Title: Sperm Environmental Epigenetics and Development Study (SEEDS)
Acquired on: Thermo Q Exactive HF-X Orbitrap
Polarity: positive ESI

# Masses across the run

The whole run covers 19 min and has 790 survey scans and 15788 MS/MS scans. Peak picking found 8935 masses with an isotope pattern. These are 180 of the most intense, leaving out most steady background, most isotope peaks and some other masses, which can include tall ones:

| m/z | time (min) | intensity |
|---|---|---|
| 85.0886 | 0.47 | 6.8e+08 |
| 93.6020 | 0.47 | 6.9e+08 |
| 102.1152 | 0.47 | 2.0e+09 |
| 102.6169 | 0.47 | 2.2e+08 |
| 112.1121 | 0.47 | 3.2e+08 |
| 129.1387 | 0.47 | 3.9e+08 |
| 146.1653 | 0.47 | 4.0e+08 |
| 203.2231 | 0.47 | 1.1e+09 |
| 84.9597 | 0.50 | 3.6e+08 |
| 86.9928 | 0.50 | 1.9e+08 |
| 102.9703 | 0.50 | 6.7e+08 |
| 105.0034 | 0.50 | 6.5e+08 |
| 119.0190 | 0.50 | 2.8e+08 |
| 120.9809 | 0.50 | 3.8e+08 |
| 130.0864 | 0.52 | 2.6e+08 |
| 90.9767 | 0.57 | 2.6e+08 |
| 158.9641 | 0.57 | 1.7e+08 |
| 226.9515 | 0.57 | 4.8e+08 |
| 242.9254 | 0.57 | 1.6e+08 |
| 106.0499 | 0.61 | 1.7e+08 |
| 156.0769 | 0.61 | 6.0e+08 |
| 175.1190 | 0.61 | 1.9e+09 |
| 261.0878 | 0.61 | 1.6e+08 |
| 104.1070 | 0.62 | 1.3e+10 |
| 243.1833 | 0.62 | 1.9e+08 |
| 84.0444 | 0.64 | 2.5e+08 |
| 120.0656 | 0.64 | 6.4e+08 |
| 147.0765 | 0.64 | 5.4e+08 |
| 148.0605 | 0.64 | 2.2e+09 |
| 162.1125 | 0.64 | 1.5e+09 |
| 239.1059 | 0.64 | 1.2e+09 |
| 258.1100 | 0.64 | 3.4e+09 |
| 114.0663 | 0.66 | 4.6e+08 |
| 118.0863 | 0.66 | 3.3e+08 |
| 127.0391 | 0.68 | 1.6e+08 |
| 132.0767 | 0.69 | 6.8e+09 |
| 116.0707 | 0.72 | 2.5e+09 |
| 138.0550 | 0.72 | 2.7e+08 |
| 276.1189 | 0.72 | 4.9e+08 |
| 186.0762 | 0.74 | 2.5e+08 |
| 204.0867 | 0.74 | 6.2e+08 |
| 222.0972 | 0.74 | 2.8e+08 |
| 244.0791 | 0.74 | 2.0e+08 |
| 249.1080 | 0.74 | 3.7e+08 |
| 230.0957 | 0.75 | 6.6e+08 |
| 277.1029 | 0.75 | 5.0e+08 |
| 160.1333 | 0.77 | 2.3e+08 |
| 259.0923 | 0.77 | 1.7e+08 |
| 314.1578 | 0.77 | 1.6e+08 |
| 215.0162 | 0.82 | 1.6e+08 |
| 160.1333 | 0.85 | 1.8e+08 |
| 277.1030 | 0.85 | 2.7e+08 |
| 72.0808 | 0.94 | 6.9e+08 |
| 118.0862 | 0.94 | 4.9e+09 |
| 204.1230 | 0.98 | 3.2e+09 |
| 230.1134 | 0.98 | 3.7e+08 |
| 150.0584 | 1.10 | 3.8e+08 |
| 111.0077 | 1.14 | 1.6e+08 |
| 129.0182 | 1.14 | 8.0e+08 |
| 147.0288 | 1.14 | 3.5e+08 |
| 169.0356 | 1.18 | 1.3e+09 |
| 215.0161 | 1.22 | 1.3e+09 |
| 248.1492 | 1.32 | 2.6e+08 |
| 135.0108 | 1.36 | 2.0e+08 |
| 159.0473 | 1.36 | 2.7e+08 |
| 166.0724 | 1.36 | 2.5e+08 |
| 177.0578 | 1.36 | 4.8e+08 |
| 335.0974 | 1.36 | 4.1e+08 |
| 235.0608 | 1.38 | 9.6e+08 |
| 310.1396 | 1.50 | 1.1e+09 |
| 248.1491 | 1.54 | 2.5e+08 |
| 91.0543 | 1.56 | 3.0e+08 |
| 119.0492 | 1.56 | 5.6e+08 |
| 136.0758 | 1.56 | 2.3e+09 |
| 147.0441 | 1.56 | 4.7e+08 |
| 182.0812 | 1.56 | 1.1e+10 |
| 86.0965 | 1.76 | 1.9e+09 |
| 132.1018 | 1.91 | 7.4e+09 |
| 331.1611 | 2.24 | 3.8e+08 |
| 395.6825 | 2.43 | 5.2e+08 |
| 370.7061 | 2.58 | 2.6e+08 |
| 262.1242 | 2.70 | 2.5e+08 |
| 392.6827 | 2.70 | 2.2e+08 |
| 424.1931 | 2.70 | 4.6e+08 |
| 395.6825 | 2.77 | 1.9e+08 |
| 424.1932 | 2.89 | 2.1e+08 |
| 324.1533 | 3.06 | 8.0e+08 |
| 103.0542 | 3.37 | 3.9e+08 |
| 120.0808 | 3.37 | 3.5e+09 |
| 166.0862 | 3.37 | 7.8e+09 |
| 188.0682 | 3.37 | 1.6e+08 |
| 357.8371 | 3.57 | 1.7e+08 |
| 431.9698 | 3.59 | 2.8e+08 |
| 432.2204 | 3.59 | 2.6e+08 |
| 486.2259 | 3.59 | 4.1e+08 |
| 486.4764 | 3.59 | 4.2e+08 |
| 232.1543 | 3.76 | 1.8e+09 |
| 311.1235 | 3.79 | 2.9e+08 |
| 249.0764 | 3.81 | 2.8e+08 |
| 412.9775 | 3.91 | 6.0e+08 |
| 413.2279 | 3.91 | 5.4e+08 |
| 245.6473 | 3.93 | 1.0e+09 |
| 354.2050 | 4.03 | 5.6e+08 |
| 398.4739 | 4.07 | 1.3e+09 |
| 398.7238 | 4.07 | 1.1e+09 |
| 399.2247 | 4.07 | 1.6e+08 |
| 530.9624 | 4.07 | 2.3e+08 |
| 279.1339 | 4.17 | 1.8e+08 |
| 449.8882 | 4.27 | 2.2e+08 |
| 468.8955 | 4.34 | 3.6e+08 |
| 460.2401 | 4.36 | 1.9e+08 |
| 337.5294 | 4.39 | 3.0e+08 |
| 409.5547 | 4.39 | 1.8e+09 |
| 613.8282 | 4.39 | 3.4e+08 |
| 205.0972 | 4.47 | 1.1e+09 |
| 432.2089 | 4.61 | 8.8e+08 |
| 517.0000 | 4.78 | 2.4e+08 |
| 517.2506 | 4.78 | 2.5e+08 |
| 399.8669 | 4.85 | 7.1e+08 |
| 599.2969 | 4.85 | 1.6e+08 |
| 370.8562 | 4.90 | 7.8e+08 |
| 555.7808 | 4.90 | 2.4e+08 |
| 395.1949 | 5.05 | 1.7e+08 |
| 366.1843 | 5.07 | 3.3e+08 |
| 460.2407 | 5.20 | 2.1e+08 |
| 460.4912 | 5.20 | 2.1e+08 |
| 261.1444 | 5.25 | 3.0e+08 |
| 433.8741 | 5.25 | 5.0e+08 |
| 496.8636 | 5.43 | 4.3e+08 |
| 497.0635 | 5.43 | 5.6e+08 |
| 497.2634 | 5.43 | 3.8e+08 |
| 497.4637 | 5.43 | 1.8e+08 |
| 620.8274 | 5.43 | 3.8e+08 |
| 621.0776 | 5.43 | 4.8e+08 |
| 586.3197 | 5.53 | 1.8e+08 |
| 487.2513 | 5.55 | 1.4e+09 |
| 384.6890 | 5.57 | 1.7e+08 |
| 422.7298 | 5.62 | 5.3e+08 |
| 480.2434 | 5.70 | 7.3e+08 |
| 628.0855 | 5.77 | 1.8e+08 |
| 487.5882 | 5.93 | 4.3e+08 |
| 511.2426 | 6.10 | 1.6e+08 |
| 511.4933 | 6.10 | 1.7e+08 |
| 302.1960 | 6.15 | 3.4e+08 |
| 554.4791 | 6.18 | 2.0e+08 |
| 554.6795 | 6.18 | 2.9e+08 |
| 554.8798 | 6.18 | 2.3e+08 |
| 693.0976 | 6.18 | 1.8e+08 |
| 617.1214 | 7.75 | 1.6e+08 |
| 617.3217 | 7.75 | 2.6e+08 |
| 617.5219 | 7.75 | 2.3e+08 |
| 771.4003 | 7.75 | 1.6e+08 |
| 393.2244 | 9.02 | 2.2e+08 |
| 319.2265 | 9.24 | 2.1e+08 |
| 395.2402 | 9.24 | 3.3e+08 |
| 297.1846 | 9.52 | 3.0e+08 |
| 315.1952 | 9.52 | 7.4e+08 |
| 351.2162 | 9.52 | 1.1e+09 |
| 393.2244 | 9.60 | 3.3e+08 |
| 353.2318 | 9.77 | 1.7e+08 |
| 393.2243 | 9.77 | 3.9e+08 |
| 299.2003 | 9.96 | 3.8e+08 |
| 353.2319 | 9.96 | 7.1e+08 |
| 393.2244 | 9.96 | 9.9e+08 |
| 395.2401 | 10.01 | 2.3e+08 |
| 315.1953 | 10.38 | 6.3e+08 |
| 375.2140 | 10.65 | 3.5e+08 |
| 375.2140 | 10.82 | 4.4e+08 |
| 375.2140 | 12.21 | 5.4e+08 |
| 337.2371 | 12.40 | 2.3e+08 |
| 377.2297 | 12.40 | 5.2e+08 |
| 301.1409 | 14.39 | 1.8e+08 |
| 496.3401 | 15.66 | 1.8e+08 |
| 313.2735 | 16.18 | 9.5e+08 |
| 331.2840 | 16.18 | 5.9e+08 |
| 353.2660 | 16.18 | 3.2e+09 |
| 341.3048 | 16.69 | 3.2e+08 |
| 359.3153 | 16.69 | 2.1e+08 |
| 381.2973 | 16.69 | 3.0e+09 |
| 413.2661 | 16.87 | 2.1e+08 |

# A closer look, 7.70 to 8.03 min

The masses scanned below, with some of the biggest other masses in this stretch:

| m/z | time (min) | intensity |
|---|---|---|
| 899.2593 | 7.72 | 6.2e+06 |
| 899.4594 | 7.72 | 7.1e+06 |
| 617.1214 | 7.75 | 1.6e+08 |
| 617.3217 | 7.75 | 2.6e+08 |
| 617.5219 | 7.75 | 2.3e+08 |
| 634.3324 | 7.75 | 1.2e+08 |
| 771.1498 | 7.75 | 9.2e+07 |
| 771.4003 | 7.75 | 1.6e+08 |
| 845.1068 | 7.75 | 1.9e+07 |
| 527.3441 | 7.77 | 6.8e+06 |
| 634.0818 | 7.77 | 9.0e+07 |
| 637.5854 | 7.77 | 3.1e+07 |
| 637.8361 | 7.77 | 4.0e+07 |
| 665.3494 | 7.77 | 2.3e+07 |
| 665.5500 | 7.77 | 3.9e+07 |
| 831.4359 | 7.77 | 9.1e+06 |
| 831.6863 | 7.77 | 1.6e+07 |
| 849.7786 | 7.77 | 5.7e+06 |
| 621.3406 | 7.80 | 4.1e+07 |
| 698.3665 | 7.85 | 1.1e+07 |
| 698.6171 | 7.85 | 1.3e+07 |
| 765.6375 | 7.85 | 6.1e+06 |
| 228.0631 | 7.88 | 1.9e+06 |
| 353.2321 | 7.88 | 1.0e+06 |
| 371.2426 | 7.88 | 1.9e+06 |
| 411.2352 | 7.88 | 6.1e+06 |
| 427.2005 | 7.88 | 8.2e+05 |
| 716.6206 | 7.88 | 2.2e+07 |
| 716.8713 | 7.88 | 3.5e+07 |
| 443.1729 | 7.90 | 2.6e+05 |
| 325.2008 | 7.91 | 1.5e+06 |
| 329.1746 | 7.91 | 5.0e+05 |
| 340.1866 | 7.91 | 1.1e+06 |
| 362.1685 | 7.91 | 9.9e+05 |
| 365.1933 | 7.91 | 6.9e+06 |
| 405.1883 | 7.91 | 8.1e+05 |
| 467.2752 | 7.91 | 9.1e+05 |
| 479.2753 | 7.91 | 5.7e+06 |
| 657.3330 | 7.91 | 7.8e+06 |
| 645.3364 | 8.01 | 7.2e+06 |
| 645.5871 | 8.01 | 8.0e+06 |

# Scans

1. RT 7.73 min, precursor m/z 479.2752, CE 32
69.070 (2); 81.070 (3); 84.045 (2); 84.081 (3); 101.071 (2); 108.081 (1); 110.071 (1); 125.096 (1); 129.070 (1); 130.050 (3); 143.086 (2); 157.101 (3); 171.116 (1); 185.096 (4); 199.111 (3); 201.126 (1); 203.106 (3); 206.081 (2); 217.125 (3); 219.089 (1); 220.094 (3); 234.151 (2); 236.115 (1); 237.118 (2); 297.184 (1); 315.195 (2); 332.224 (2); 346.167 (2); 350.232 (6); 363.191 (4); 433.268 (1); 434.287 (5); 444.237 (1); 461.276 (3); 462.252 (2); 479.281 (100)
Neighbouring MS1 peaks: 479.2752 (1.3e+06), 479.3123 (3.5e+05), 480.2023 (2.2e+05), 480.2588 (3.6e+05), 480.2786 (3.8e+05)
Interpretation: Mass differences fit C5H7NO3 to 350.232. Low-mass fragments fit 171.116 C13H15+, 157.101 C12H13+, 143.086 C11H11+, 130.050 C5H8NO3+, 129.070 C10H9+, 125.096 C8H13O+, 110.071 C5H8N3+, 108.081 C7H10N+, 101.071 C4H9N2O+, 84.081 C5H10N+, 84.045 C4H6NO+, 81.070 C6H9+, 69.070 C5H9+. Formula: undetermined. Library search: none.

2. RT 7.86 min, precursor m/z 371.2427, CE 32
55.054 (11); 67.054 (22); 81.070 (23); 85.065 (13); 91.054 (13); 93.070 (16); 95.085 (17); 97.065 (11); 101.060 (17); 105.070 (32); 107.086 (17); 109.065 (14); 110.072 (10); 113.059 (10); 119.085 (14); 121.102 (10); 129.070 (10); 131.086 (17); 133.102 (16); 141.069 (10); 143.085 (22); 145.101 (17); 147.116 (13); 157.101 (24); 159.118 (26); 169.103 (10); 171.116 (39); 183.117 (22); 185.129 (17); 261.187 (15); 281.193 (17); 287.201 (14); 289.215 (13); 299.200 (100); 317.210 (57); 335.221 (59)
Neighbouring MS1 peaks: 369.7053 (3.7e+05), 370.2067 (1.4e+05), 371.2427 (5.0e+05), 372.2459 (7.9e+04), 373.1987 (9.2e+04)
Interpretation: Tentatively 15(R),19(R)-hydroxy Prostaglandin F2-alpha, CC(O)CCCC(O)C=CC1C(O)CC(O)C1CC=CCCCC(=O)O or a related isomer (C20H34O6, [M+H]+).
Peaks:
  335.221 C20H31O4+
  299.200 C20H27O2+
  287.201 C19H27O2+
  183.117 C14H15+
  159.118 C12H15+
  157.101 C12H13+
  147.116 C11H15+
  145.101 C11H13+
  143.085 C11H11+
  141.069 C11H9+
  133.102 C10H13+
  131.086 C10H11+
  129.070 C10H9+
  121.102 C9H13+
  119.085 C9H11+
  113.059 C6H9O2+
  109.065 C7H9O+
  107.086 C8H11+
  105.070 C8H9+
  101.060 C5H9O2+
  97.065 C6H9O+
  95.085 C7H11+
  93.070 C7H9+
  91.054 C7H7+
  85.065 C5H9O+
  81.070 C6H9+
  67.054 C5H7+
  55.054 C4H7+

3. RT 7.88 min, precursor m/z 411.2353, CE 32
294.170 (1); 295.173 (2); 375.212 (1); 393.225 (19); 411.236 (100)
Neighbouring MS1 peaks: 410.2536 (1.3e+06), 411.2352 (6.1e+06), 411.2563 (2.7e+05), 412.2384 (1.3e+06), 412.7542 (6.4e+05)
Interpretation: Likely formula C20H36O7 ([M+Na]+, ion C20H36NaO7+).
Peaks:
  411.236 C20H36NaO7+ (precursor)
  393.225 C20H34NaO6+

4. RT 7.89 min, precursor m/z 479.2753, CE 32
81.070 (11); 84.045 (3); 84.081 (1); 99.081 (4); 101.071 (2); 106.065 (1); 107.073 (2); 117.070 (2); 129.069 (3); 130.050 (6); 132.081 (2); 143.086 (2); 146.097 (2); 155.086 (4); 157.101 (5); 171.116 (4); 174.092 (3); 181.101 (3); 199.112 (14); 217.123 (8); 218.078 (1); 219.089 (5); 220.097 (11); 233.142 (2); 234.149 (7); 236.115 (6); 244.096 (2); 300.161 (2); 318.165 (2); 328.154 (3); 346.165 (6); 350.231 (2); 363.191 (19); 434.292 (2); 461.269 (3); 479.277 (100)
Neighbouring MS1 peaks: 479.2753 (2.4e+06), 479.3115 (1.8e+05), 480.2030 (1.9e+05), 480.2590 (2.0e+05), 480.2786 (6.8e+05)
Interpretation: Best formula C25H38N2O7 as [M+H]+; not identified further.
Peaks:
  479.277 C25H39N2O7+ (precursor)
  363.191 C19H27N2O5+
  346.165 C19H24NO5+
  300.161 C18H22NO3+
  236.115 C12H16N2O3+•
  234.149 C14H20NO2+
  220.097 C12H14NO3+
  219.089 C12H13NO3+•
  217.123 C14H17O2+
  199.112 C14H15O+
  181.101 C14H13+
  174.092 C11H12NO+
  171.116 C13H15+
  157.101 C12H13+
  155.086 C12H11+
  146.097 C10H12N+
  143.086 C11H11+
  132.081 C9H10N+
  130.050 C5H8NO3+
  129.069 C10H9+
  117.070 C9H9+
  106.065 C7H8N+
  101.071 C4H9N2O+
  99.081 C6H11O+
  84.081 C5H10N+
  84.045 C4H6NO+
  81.070 C6H9+

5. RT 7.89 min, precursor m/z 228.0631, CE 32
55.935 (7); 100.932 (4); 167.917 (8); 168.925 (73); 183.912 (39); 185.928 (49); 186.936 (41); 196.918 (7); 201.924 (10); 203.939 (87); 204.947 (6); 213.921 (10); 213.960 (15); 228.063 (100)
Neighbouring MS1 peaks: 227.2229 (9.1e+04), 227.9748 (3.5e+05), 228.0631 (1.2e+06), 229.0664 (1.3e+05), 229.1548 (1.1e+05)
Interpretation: Likely inorganic or metal-containing ion.

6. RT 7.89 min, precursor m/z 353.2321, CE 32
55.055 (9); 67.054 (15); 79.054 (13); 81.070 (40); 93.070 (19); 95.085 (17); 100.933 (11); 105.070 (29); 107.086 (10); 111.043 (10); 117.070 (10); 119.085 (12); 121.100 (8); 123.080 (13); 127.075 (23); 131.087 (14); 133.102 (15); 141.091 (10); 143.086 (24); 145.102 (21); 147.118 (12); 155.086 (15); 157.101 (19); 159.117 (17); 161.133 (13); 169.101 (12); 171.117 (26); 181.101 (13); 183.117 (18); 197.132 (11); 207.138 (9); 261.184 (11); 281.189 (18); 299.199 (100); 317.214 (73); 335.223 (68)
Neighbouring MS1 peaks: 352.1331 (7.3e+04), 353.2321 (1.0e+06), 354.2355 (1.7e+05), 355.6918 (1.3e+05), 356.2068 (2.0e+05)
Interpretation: Comes out with scan 2, and the two masses fit one molecule, C20H34O6, as [M+H]+ there and [M+H-H2O]+ here. That would make the ion C20H33O5+.
Chance of each structure for C20H32O5 [M+H]+:
  15-keto Prostaglandin E1, CCCCCC(=O)C=CC1C(O)CC(=O)C1CCCCCCC(=O)O: 14%
  20-hydroxy prostaglandin A1, O=C(O)CCCCCCC1C(=O)C=CC1C=CC(O)CCCCCO: 8%
  not listed: 78%
Peaks:
  335.223 C20H31O4+
  207.138 C13H19O2+
  183.117 C14H15+
  181.101 C14H13+
  171.117 C13H15+
  169.101 C13H13+
  161.133 C12H17+
  159.117 C12H15+
  157.101 C12H13+
  155.086 C12H11+
  147.118 C11H15+
  145.102 C11H13+
  143.086 C11H11+
  141.091 C8H13O2+
  133.102 C10H13+
  127.075 C7H11O2+
  123.080 C8H11O+
  121.100 C9H13+
  119.085 C9H11+
  117.070 C9H9+
  107.086 C8H11+
  105.070 C8H9+
  95.085 C7H11+
  93.070 C7H9+
  81.070 C6H9+
  79.054 C6H7+
  67.054 C5H7+
  55.055 C4H7+

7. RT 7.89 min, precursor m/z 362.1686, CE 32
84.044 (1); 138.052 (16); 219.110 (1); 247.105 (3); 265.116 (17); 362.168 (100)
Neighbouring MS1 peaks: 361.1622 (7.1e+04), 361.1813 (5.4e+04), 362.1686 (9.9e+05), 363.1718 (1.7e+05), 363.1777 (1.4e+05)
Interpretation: Likely formula C16H25N3O5 ([M+Na]+, ion C16H25N3NaO5+).
Chance of each structure for C16H25N3O5 [M+Na]+:
  CCC(C)C(NC(=O)C1CCC(=O)N1)C(=O)N1CCCC1C(=O)O: 29%
  CC(C)CC(NC(=O)C1CCC(=O)N1)C(=O)N1CCCC1C(=O)O: 26%
  not listed: 45%
Peaks:
  362.168 C16H25N3NaO5+ (precursor)
  265.116 C11H18N2NaO4+
  247.105 C11H16N2NaO3+
  219.110 C10H16N2NaO2+
  138.052 C5H9NNaO2+
  84.044 C4H6NO+

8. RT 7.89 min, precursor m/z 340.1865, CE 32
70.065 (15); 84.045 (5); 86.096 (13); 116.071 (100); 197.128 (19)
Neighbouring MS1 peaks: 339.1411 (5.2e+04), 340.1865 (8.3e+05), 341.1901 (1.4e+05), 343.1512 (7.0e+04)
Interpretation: Elutes with scan 7, and the two masses fit one molecule, C16H25N3O5, as [M+Na]+ there and [M+H]+ here. Tentatively CCC(C)C(NC(=O)C1CCC(=O)N1)C(=O)N1CCCC1C(=O)O or a related isomer (C16H25N3O5, [M+H]+).
Peaks:
  197.128 C10H17N2O2+
  116.071 C5H10NO2+
  86.096 C5H12N+
  84.045 C4H6NO+
  70.065 C4H8N+

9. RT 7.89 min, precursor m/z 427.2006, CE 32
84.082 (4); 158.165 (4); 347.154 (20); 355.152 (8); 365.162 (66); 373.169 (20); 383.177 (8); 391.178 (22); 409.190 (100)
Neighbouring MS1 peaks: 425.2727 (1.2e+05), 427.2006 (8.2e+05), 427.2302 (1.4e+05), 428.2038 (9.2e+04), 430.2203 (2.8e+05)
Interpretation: Mass differences fit H2O to 409.190, 3 H2O to 373.169. Formula: undetermined. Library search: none.

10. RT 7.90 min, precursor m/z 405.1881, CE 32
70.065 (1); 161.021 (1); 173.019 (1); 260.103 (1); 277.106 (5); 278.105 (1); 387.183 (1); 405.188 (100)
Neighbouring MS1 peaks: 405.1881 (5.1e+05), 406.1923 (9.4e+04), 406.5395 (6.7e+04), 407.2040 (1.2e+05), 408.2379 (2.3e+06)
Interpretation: Low-mass fragments fit 70.065 C4H8N+. Formula: undetermined. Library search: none.

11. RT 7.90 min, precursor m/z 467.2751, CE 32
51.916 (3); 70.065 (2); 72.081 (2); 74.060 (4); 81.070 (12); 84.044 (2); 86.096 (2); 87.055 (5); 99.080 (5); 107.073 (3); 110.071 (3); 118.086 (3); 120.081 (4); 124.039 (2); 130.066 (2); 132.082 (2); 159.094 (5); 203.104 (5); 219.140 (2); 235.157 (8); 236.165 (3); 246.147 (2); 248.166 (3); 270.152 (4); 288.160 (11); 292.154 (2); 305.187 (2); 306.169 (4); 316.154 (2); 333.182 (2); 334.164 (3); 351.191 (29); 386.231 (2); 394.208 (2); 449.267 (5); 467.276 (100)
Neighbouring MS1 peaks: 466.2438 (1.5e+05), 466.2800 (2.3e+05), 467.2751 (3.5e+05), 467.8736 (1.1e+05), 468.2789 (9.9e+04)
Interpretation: Low-mass fragments fit 130.066 C9H8N+, 124.039 C6H6NO2+, 120.081 C8H10N+, 110.071 C5H8N3+, 99.080 C6H11O+, 87.055 C3H7N2O+, 86.096 C5H12N+, 84.044 C4H6NO+, 81.070 C6H9+, 74.060 C3H8NO+, 72.081 C4H10N+, 70.065 C4H8N+. Formula: undetermined. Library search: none.

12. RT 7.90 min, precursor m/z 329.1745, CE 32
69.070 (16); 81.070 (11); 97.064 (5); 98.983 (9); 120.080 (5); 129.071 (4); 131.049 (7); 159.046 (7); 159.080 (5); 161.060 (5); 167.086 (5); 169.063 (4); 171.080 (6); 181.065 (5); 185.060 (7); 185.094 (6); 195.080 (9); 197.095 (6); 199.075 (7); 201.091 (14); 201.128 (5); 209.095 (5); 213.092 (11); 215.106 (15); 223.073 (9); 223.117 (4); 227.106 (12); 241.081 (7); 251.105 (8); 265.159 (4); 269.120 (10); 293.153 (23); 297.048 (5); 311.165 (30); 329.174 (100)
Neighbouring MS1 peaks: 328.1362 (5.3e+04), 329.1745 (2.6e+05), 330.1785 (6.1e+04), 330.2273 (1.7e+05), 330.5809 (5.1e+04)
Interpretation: Formula only (level 4): ion C20H25O4+; adduct uncertain.
Peaks:
  329.174 C20H25O4+ (precursor)
  311.165 C20H23O3+
  293.153 C20H21O2+
  265.159 C19H21O+
  227.106 C15H15O2+
  213.092 C14H13O2+
  201.128 C14H17O+
  201.091 C13H13O2+
  199.075 C13H11O2+
  197.095 C14H13O+
  195.080 C14H11O+
  185.060 C12H9O2+
  181.065 C13H9O+
  171.080 C12H11O+
  167.086 C13H11+
  161.060 C10H9O2+
  159.080 C11H11O+
  131.049 C9H7O+
  129.071 C10H9+
  97.064 C6H9O+
  81.070 C6H9+
  69.070 C5H9+

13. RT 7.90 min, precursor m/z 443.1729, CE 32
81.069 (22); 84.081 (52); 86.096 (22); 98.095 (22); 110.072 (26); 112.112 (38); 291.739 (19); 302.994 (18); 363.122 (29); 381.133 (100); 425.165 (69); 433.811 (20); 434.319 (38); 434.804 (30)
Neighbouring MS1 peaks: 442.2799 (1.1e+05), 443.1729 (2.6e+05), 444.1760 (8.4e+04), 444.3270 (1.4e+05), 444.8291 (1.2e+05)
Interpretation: Best formula C23H19FN8O as [M+H]+; not identified further.
Peaks:
  425.165 C23H18FN8+
  381.133 C21H15N7O+•
  363.122 C21H13N7+•
  86.096 C5H12N+
  84.081 C5H10N+
  81.069 C6H9+

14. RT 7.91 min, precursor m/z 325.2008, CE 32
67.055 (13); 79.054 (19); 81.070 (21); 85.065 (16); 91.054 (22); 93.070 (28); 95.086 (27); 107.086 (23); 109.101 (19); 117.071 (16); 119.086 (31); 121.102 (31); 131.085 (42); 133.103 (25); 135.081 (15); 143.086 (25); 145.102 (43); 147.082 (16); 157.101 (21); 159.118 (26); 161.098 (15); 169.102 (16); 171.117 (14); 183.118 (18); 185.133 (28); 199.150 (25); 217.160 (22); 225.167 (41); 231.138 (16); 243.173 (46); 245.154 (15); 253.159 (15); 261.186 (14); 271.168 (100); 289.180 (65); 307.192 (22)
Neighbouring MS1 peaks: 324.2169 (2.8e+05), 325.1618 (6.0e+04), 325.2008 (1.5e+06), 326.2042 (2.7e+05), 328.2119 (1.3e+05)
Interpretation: Ion formula C18H29O5+; adduct and structure open.
Peaks:
  307.192 C18H27O4+
  289.180 C18H25O3+
  261.186 C17H25O2+
  253.159 C18H21O+
  245.154 C16H21O2+
  231.138 C15H19O2+
  217.160 C15H21O+
  171.117 C13H15+
  169.102 C13H13+
  157.101 C12H13+
  143.086 C11H11+
  135.081 C9H11O+
  131.085 C10H11+
  121.102 C9H13+
  119.086 C9H11+
  117.071 C9H9+
  109.101 C8H13+
  107.086 C8H11+
  95.086 C7H11+
  93.070 C7H9+
  91.054 C7H7+
  85.065 C5H9O+
  81.070 C6H9+
  79.054 C6H7+
  67.055 C5H7+

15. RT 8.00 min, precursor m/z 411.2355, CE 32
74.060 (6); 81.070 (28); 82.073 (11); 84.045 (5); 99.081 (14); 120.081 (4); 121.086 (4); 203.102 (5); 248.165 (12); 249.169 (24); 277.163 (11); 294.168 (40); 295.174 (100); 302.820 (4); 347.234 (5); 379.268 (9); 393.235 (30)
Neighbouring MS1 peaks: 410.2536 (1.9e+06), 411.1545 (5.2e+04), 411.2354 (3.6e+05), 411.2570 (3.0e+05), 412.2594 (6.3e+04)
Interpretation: Best ion formula, uncertain: C20H36NaO7+. A better scan would help confirm this.

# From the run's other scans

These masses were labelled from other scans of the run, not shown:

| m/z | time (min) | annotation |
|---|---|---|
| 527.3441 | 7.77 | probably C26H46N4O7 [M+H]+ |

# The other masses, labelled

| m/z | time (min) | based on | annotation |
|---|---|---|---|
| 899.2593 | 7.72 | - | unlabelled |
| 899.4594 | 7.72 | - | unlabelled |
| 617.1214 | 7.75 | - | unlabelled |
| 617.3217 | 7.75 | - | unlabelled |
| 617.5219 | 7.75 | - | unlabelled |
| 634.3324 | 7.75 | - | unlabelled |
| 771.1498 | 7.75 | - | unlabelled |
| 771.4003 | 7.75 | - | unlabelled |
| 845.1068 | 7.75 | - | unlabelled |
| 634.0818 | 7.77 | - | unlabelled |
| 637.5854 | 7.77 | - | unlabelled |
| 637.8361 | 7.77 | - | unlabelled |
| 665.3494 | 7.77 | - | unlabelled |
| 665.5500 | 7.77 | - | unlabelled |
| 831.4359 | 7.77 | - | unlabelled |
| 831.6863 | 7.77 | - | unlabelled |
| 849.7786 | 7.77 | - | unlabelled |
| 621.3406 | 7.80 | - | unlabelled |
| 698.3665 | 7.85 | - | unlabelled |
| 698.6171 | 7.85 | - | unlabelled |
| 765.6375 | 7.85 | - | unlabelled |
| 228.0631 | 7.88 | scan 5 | probably an inorganic or metal-containing ion |
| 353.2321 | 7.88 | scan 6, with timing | probably [M+H-H2O]+ of the molecule that gives 371.2426 (tentatively 15(R),19(R)-hydroxy Prostaglandin F2-alpha or an isomer) |
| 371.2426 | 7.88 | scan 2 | tentatively 15(R),19(R)-hydroxy Prostaglandin F2-alpha or an isomer, C20H34O6 [M+H]+ |
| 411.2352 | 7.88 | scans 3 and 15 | probably C20H36O7 [M+Na]+ |
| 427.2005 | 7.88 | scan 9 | unlabelled |
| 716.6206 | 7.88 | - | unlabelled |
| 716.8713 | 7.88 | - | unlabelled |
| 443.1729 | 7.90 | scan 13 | probably C23H19FN8O [M+H]+ |
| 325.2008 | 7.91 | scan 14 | C18H29O5+ |
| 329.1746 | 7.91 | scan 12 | C20H25O4+ |
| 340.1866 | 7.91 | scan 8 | tentatively CCC(C)C(NC(=O)C1CCC(=O)N1)C(=O)N1CCCC1C(=O)O or an isomer, C16H25N3O5 [M+H]+ |
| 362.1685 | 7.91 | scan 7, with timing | probably [M+Na]+ of the molecule that gives 340.1866 (tentatively CCC(C)C(NC(=O)C1CCC(=O)N1)C(=O)N1CCCC1C(=O)O or an isomer) |
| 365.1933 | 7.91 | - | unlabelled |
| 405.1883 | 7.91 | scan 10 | unlabelled |
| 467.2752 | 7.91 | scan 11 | unlabelled |
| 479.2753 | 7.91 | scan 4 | probably C25H38N2O7 [M+H]+ |
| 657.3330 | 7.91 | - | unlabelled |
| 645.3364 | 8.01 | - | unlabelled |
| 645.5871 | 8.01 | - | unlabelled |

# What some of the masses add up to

- At 7.88 min, 2 masses probably come from one molecule, tentatively 15(R),19(R)-hydroxy Prostaglandin F2-alpha or an isomer (C20H34O6): 371.2426 [M+H]+ and 353.2321 [M+H-H2O]+.
- At 7.91 min, 2 masses probably come from one molecule, tentatively CCC(C)C(NC(=O)C1CCC(=O)N1)C(=O)N1CCCC1C(=O)O or an isomer (C16H25N3O5): 340.1866 [M+H]+ and 362.1685 [M+Na]+.